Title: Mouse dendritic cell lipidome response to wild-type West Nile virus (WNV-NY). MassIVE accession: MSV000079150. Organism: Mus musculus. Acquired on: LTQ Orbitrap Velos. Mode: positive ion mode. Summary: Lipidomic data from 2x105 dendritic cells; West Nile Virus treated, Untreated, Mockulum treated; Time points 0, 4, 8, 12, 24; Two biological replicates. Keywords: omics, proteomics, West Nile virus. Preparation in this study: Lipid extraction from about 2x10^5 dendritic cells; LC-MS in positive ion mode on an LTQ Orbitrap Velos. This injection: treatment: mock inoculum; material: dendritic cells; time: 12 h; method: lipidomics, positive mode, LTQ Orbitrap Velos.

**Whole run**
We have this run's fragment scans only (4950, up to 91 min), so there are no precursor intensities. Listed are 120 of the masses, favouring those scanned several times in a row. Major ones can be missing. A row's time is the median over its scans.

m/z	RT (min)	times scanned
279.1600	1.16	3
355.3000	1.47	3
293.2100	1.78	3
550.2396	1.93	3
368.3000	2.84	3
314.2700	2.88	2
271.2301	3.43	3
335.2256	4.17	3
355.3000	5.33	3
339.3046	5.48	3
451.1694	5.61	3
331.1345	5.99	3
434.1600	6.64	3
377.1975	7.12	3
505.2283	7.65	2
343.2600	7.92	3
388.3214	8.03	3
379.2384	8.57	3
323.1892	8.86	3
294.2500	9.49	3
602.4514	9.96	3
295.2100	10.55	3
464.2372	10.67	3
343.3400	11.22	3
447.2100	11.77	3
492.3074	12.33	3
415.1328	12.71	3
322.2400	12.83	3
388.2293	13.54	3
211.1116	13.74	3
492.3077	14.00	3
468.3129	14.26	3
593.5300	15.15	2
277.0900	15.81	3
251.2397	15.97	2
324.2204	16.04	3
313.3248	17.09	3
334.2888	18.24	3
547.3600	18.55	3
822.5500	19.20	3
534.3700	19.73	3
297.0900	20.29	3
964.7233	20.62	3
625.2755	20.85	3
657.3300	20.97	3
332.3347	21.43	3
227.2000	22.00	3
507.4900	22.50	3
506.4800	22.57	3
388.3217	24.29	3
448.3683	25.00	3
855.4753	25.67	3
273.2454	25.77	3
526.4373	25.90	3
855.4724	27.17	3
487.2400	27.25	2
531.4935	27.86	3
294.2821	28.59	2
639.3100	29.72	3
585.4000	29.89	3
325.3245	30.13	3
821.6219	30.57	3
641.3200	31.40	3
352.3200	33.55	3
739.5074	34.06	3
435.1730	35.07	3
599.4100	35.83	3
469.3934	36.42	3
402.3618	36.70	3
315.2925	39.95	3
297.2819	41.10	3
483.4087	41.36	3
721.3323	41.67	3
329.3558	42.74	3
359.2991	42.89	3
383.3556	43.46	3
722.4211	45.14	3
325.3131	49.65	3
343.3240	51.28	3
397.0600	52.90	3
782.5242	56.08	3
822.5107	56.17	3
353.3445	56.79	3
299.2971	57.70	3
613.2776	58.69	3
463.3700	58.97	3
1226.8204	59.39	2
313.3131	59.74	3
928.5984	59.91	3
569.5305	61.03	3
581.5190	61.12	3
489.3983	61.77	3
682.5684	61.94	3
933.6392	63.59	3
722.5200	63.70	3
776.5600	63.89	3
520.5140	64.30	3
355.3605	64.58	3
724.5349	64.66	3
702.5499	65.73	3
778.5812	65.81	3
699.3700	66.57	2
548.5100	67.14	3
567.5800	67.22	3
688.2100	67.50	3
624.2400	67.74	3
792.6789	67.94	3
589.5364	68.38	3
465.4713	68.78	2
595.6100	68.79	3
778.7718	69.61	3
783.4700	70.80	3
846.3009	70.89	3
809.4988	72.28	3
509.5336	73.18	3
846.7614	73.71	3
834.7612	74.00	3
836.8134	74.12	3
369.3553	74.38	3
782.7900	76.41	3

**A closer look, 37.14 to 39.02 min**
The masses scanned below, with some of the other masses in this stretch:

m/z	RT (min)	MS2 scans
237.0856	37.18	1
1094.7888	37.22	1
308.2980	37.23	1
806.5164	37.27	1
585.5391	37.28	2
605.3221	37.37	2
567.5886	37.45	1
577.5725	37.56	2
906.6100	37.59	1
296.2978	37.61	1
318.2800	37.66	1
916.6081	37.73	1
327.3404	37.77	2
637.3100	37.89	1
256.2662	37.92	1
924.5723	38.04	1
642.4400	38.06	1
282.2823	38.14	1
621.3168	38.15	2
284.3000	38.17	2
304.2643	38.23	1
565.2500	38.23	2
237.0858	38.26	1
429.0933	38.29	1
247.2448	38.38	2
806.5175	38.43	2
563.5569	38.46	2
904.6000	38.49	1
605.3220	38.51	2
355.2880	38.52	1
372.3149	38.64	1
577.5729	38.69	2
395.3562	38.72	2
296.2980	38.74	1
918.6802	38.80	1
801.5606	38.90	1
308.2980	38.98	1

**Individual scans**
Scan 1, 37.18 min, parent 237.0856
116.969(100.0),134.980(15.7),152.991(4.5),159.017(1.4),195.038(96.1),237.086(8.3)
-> Likely calcium adduct ion: CaC8H21O3S+. Estimated probability 0.93.

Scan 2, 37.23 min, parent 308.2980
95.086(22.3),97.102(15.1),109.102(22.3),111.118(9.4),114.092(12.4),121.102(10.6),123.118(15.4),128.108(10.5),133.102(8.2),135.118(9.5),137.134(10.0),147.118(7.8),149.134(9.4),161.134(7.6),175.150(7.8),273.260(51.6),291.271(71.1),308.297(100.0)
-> Likely the lipid FA 20:2 amide (C20H37NO, [M+H]+). Estimated probability 0.88.
Peak formulas, by exact mass:
308.297: C20H38NO+ (precursor)
291.271: C20H35O+
273.260: C20H33+
161.134: C12H17+
149.134: C11H17+
147.118: C11H15+
137.134: C10H17+
135.118: C10H15+
133.102: C10H13+
128.108: C7H14NO+
123.118: C9H15+
121.102: C9H13+
114.092: C6H12NO+
111.118: C8H15+
109.102: C8H13+
97.102: C7H13+
95.086: C7H11+

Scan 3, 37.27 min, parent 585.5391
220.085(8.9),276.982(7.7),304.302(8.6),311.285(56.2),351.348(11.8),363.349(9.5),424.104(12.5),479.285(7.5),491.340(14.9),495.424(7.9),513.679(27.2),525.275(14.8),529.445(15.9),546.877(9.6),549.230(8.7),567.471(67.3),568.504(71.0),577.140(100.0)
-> Best ion formula, uncertain: C36H70N2NaO2+. Another ion of the same compound would help confirm this. Much of the strong signal is not assigned to this ion.

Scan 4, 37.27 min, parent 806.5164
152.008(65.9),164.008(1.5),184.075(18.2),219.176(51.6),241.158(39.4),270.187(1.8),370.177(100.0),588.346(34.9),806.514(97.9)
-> [M+Na]+ of C48H69N3O6; a weak lead is CC(C)Cc1cc(Cn2c(=O)n(Cc3cc(CC(C)C)c(O)c(C(C)(C)C)c3)c(=O)n(Cc3cc(CC(C)C)c(O)c(C(C)(C)C)c3)c2=O)cc(C(C)(C)C)c1O or something close to it. Estimated probability 0.51. Class: Benzene and substituted derivatives.
Peak formulas, by exact mass:
806.514: C48H69N3NaO6+ (precursor)
588.346: C33H47N3NaO5+
370.177: C18H25N3NaO4+
241.158: C15H22NaO+
219.176: C15H23O+
184.075: C10H11NNaO+
152.008: C3H3N3NaO3+

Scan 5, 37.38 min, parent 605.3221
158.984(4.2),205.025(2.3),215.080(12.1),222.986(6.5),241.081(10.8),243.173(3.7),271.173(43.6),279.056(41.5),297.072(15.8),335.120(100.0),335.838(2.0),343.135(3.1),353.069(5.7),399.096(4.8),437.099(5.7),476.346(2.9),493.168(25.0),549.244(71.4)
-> The ion is C33H51O6P2+. A better scan would help confirm this.

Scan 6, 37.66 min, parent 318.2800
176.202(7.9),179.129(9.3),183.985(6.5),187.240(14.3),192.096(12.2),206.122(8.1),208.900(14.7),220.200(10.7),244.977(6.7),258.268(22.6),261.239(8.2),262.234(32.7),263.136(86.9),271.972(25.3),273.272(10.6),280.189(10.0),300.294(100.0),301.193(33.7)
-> The ion is C19H37NNaO+. Another ion of the same compound would help confirm this. Much of the strong signal is not assigned to this ion.

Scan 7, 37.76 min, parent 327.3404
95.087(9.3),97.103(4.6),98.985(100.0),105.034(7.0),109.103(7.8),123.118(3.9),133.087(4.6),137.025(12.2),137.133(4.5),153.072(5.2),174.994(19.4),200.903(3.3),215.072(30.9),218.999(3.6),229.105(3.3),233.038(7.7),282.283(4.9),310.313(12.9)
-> The ion is C20H43N2O+. A better scan would help confirm this.

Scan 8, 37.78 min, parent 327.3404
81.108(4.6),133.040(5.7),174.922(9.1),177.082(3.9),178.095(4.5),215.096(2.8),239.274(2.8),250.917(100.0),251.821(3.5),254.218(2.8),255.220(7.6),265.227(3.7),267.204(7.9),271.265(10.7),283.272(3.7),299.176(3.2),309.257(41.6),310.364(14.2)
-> The ion is C20H43N2O+. A better scan would help confirm this. Much of the strong signal is not assigned to this ion.

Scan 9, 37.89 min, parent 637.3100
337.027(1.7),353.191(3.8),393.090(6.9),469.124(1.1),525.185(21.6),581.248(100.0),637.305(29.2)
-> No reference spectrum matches. Formula candidates: C33H51O8P2+, score 0.13. Losses from the precursor: C4H8 to 581.248.

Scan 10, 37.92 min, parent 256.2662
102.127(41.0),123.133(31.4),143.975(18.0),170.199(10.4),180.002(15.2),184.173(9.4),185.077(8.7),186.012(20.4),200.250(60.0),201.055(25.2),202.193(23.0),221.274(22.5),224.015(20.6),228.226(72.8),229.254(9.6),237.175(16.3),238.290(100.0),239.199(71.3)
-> Best ion formula, uncertain: C16H34NO+. A better scan would help confirm this.

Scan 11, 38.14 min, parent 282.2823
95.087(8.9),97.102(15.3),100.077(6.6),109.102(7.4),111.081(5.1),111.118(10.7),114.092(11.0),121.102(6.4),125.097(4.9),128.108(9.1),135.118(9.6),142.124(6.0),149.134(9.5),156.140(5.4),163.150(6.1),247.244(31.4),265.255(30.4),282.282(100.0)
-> A weak lead: FA 18:1 amide, C18H35NO, [M+H]+. Estimated probability 0.53.
Peak formulas, by exact mass:
282.282: C18H36NO+ (precursor)
265.255: C18H33O+
247.244: C18H31+
156.140: C9H18NO+
149.134: C11H17+
142.124: C8H16NO+
135.118: C10H15+
128.108: C7H14NO+
125.097: C8H13O+
121.102: C9H13+
114.092: C6H12NO+
111.118: C8H15+
111.081: C7H11O+
109.102: C8H13+
100.077: C5H10NO+
97.102: C7H13+
95.087: C7H11+

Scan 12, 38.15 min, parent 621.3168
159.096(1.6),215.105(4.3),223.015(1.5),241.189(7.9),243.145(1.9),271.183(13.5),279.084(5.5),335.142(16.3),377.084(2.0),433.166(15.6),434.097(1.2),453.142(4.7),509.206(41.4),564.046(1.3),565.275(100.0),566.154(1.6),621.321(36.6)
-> The ion is C33H51O7P2+. A better scan would help confirm this. Much of the strong signal is not assigned to this ion.

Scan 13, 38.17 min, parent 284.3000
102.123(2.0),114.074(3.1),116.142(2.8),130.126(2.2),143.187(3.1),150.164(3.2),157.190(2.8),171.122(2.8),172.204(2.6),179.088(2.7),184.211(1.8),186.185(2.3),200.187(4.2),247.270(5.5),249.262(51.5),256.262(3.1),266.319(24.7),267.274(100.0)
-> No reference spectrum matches. No confident formula. Losses from the precursor: NH3 to 267.274, H2O + NH3 to 249.262.

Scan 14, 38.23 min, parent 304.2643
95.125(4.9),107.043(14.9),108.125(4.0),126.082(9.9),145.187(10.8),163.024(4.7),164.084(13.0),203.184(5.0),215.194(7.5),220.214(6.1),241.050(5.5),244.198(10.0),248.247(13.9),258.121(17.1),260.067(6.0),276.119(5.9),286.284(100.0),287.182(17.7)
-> The ion is C18H35NNaO+. Another ion of the same compound would help confirm this.

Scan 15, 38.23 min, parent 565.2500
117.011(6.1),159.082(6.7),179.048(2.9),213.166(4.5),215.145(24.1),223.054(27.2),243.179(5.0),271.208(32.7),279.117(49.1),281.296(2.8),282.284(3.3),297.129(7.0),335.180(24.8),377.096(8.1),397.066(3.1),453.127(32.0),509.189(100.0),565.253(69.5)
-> Best ion formula, uncertain: C29H43O7P2+. Estimated probability 0.58.
Peak formulas, by exact mass:
565.253: C29H43O7P2+ (precursor)
509.189: C25H35O7P2+
453.127: C21H27O7P2+
377.096: C15H23O7P2+
335.180: C19H28O3P+
297.129: C15H22O4P+
279.117: C15H20O3P+
271.208: C19H27O+
223.054: C11H12O3P+
215.145: C15H19O+
213.166: C16H21+
159.082: C11H11O+

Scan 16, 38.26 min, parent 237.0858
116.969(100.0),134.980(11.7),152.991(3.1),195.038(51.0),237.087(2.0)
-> Likely calcium adduct ion: CaC8H21O3S+. Estimated probability 0.93.

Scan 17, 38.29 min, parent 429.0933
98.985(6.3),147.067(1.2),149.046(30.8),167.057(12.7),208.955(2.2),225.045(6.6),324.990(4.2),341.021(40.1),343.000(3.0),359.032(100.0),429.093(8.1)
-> Likely siloxane background ion. Estimated probability 0.95.

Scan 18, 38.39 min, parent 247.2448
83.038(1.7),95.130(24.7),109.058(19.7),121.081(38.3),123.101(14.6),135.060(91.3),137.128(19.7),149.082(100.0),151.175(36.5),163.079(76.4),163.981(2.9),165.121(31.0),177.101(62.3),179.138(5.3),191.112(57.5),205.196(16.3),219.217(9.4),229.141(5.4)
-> The ion is C18H31+. A better scan would help confirm this. Much of the strong signal is not assigned to this ion.

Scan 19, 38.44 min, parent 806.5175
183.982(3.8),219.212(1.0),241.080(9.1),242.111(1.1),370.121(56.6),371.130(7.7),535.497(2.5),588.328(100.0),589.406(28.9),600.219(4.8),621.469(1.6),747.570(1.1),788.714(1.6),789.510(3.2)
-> Likely formula C48H69N3O6 ([M+Na]+, ion C48H69N3NaO6+). Estimated probability 0.75. Class: Benzene and substituted derivatives. A better scan would help confirm this.
Peak formulas, by exact mass:
588.328: C38H45NaO4+•

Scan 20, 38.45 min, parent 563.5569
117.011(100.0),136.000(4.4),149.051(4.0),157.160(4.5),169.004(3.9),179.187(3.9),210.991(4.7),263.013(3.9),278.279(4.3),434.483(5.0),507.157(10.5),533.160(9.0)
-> Best ion formula, uncertain: C36H71N2O2+. A better scan would help confirm this. Much of the strong signal is not assigned to this ion.

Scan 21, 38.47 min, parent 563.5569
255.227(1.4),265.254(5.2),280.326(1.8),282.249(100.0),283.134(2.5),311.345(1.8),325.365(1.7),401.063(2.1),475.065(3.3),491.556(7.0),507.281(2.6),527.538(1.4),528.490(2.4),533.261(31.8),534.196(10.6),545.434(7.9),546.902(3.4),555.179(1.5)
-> Best ion formula, uncertain: C36H71N2O2+. A better scan would help confirm this. Much of the strong signal is not assigned to this ion.

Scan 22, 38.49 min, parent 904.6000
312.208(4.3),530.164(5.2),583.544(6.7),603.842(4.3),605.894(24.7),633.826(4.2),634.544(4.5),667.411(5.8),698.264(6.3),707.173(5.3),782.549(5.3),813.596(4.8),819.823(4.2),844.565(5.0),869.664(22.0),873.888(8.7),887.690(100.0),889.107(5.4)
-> Best ion formula, uncertain: C47H87NO13P+. Much of the strong signal is not assigned to this ion.

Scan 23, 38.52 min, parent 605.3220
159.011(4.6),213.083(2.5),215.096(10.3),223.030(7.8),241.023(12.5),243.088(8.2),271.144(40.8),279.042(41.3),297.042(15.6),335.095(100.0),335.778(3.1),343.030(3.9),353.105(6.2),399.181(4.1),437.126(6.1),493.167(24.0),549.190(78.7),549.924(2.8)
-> The ion is C33H51O6P2+. A better scan would help confirm this.

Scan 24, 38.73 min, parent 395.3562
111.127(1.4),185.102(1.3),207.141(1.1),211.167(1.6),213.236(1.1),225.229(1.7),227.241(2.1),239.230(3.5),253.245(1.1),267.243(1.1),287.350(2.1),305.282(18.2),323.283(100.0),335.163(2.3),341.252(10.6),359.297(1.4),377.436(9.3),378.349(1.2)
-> The ion is C25H47O3+. A better scan would help confirm this. Much of the strong signal is not assigned to this ion.

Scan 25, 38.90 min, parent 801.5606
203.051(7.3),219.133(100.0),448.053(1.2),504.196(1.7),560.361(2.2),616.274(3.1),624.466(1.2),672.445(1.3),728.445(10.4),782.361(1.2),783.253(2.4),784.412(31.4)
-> Best ion formula, uncertain: C48H73N4O6+. Another ion of the same compound would help confirm this.

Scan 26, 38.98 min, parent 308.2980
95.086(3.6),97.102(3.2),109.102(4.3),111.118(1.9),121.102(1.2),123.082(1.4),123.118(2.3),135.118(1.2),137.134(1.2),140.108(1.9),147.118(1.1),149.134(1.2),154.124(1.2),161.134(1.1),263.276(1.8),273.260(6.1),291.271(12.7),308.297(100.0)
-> Likely the lipid FA 20:2 amide (C20H37NO, [M+H]+). Estimated probability 0.85.
Peak formulas, by exact mass:
308.297: C20H38NO+ (precursor)
291.271: C20H35O+
273.260: C20H33+
263.276: C19H35+
161.134: C12H17+
154.124: C9H16NO+
149.134: C11H17+
147.118: C11H15+
140.108: C8H14NO+
137.134: C10H17+
135.118: C10H15+
123.118: C9H15+
123.082: C8H11O+
121.102: C9H13+
111.118: C8H15+
109.102: C8H13+
97.102: C7H13+
95.086: C7H11+

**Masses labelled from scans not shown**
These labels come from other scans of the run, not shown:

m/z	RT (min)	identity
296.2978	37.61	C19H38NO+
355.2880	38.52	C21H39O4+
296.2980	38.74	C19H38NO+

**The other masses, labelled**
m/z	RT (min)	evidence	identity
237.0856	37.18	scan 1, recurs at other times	probably a calcium adduct ion (perhaps background, or a peak's tail)
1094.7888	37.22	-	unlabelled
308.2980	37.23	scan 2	likely FA 20:2 amide, C20H37NO [M+H]+
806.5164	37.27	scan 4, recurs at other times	tentatively CC(C)Cc1cc(Cn2c(=O)n(Cc3cc(CC(C)C)c(O)c(C(C)(C)C)c3)c(=O)n(Cc3cc(CC(C)C)c(O)c(C(C)(C)C)c3)c2=O)cc(C(C)(C)C)c1O or an isomer, C48H69N3O6 [M+Na]+, usually a lab contaminant (perhaps background, or a peak's tail)
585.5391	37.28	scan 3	tentatively C36H70N2NaO2+ (the spectrum may be mixed)
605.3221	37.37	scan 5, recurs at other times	probably C33H51O6P2+ (perhaps background, or a peak's tail)
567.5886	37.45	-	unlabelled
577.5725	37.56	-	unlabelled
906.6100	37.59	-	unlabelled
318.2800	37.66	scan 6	probably C19H37NNaO+ (the spectrum may be mixed)
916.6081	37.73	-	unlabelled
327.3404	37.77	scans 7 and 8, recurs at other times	probably C20H43N2O+ (perhaps background, or a peak's tail)
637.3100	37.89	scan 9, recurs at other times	unlabelled (perhaps background, or a peak's tail)
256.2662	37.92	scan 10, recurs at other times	tentatively C16H34NO+ (perhaps background, or a peak's tail)
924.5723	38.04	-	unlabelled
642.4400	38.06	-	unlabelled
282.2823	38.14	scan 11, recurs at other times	tentatively FA 18:1 amide, C18H35NO [M+H]+, usually a lab contaminant (perhaps background, or a peak's tail)
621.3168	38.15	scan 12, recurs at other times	probably C33H51O7P2+ (the spectrum may be mixed) (perhaps background, or a peak's tail)
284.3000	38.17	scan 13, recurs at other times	unlabelled (perhaps background, or a peak's tail)
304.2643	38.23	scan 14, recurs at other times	probably C18H35NNaO+ (perhaps background, or a peak's tail)
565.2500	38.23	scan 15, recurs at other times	tentatively C29H43O7P2+ (perhaps background, or a peak's tail)
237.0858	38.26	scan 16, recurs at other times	probably a calcium adduct ion (perhaps background, or a peak's tail)
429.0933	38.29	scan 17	probably a siloxane background ion
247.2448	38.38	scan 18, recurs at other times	probably C18H31+ (the spectrum may be mixed) (perhaps background, or a peak's tail)
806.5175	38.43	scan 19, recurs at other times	probably C48H69N3O6 [M+Na]+ (perhaps background, or a peak's tail)
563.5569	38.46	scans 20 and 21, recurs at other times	tentatively C36H71N2O2+ (the spectrum may be mixed) (perhaps background, or a peak's tail)
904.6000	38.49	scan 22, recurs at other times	tentatively C47H87NO13P+ (the spectrum may be mixed) (perhaps background, or a peak's tail)
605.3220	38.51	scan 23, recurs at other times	probably C33H51O6P2+ (perhaps background, or a peak's tail)
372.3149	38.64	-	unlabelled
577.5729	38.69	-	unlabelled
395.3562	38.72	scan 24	probably C25H47O3+ (the spectrum may be mixed)
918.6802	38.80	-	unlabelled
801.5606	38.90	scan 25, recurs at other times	tentatively C48H73N4O6+ (perhaps background, or a peak's tail)
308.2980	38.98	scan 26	likely FA 20:2 amide, C20H37NO [M+H]+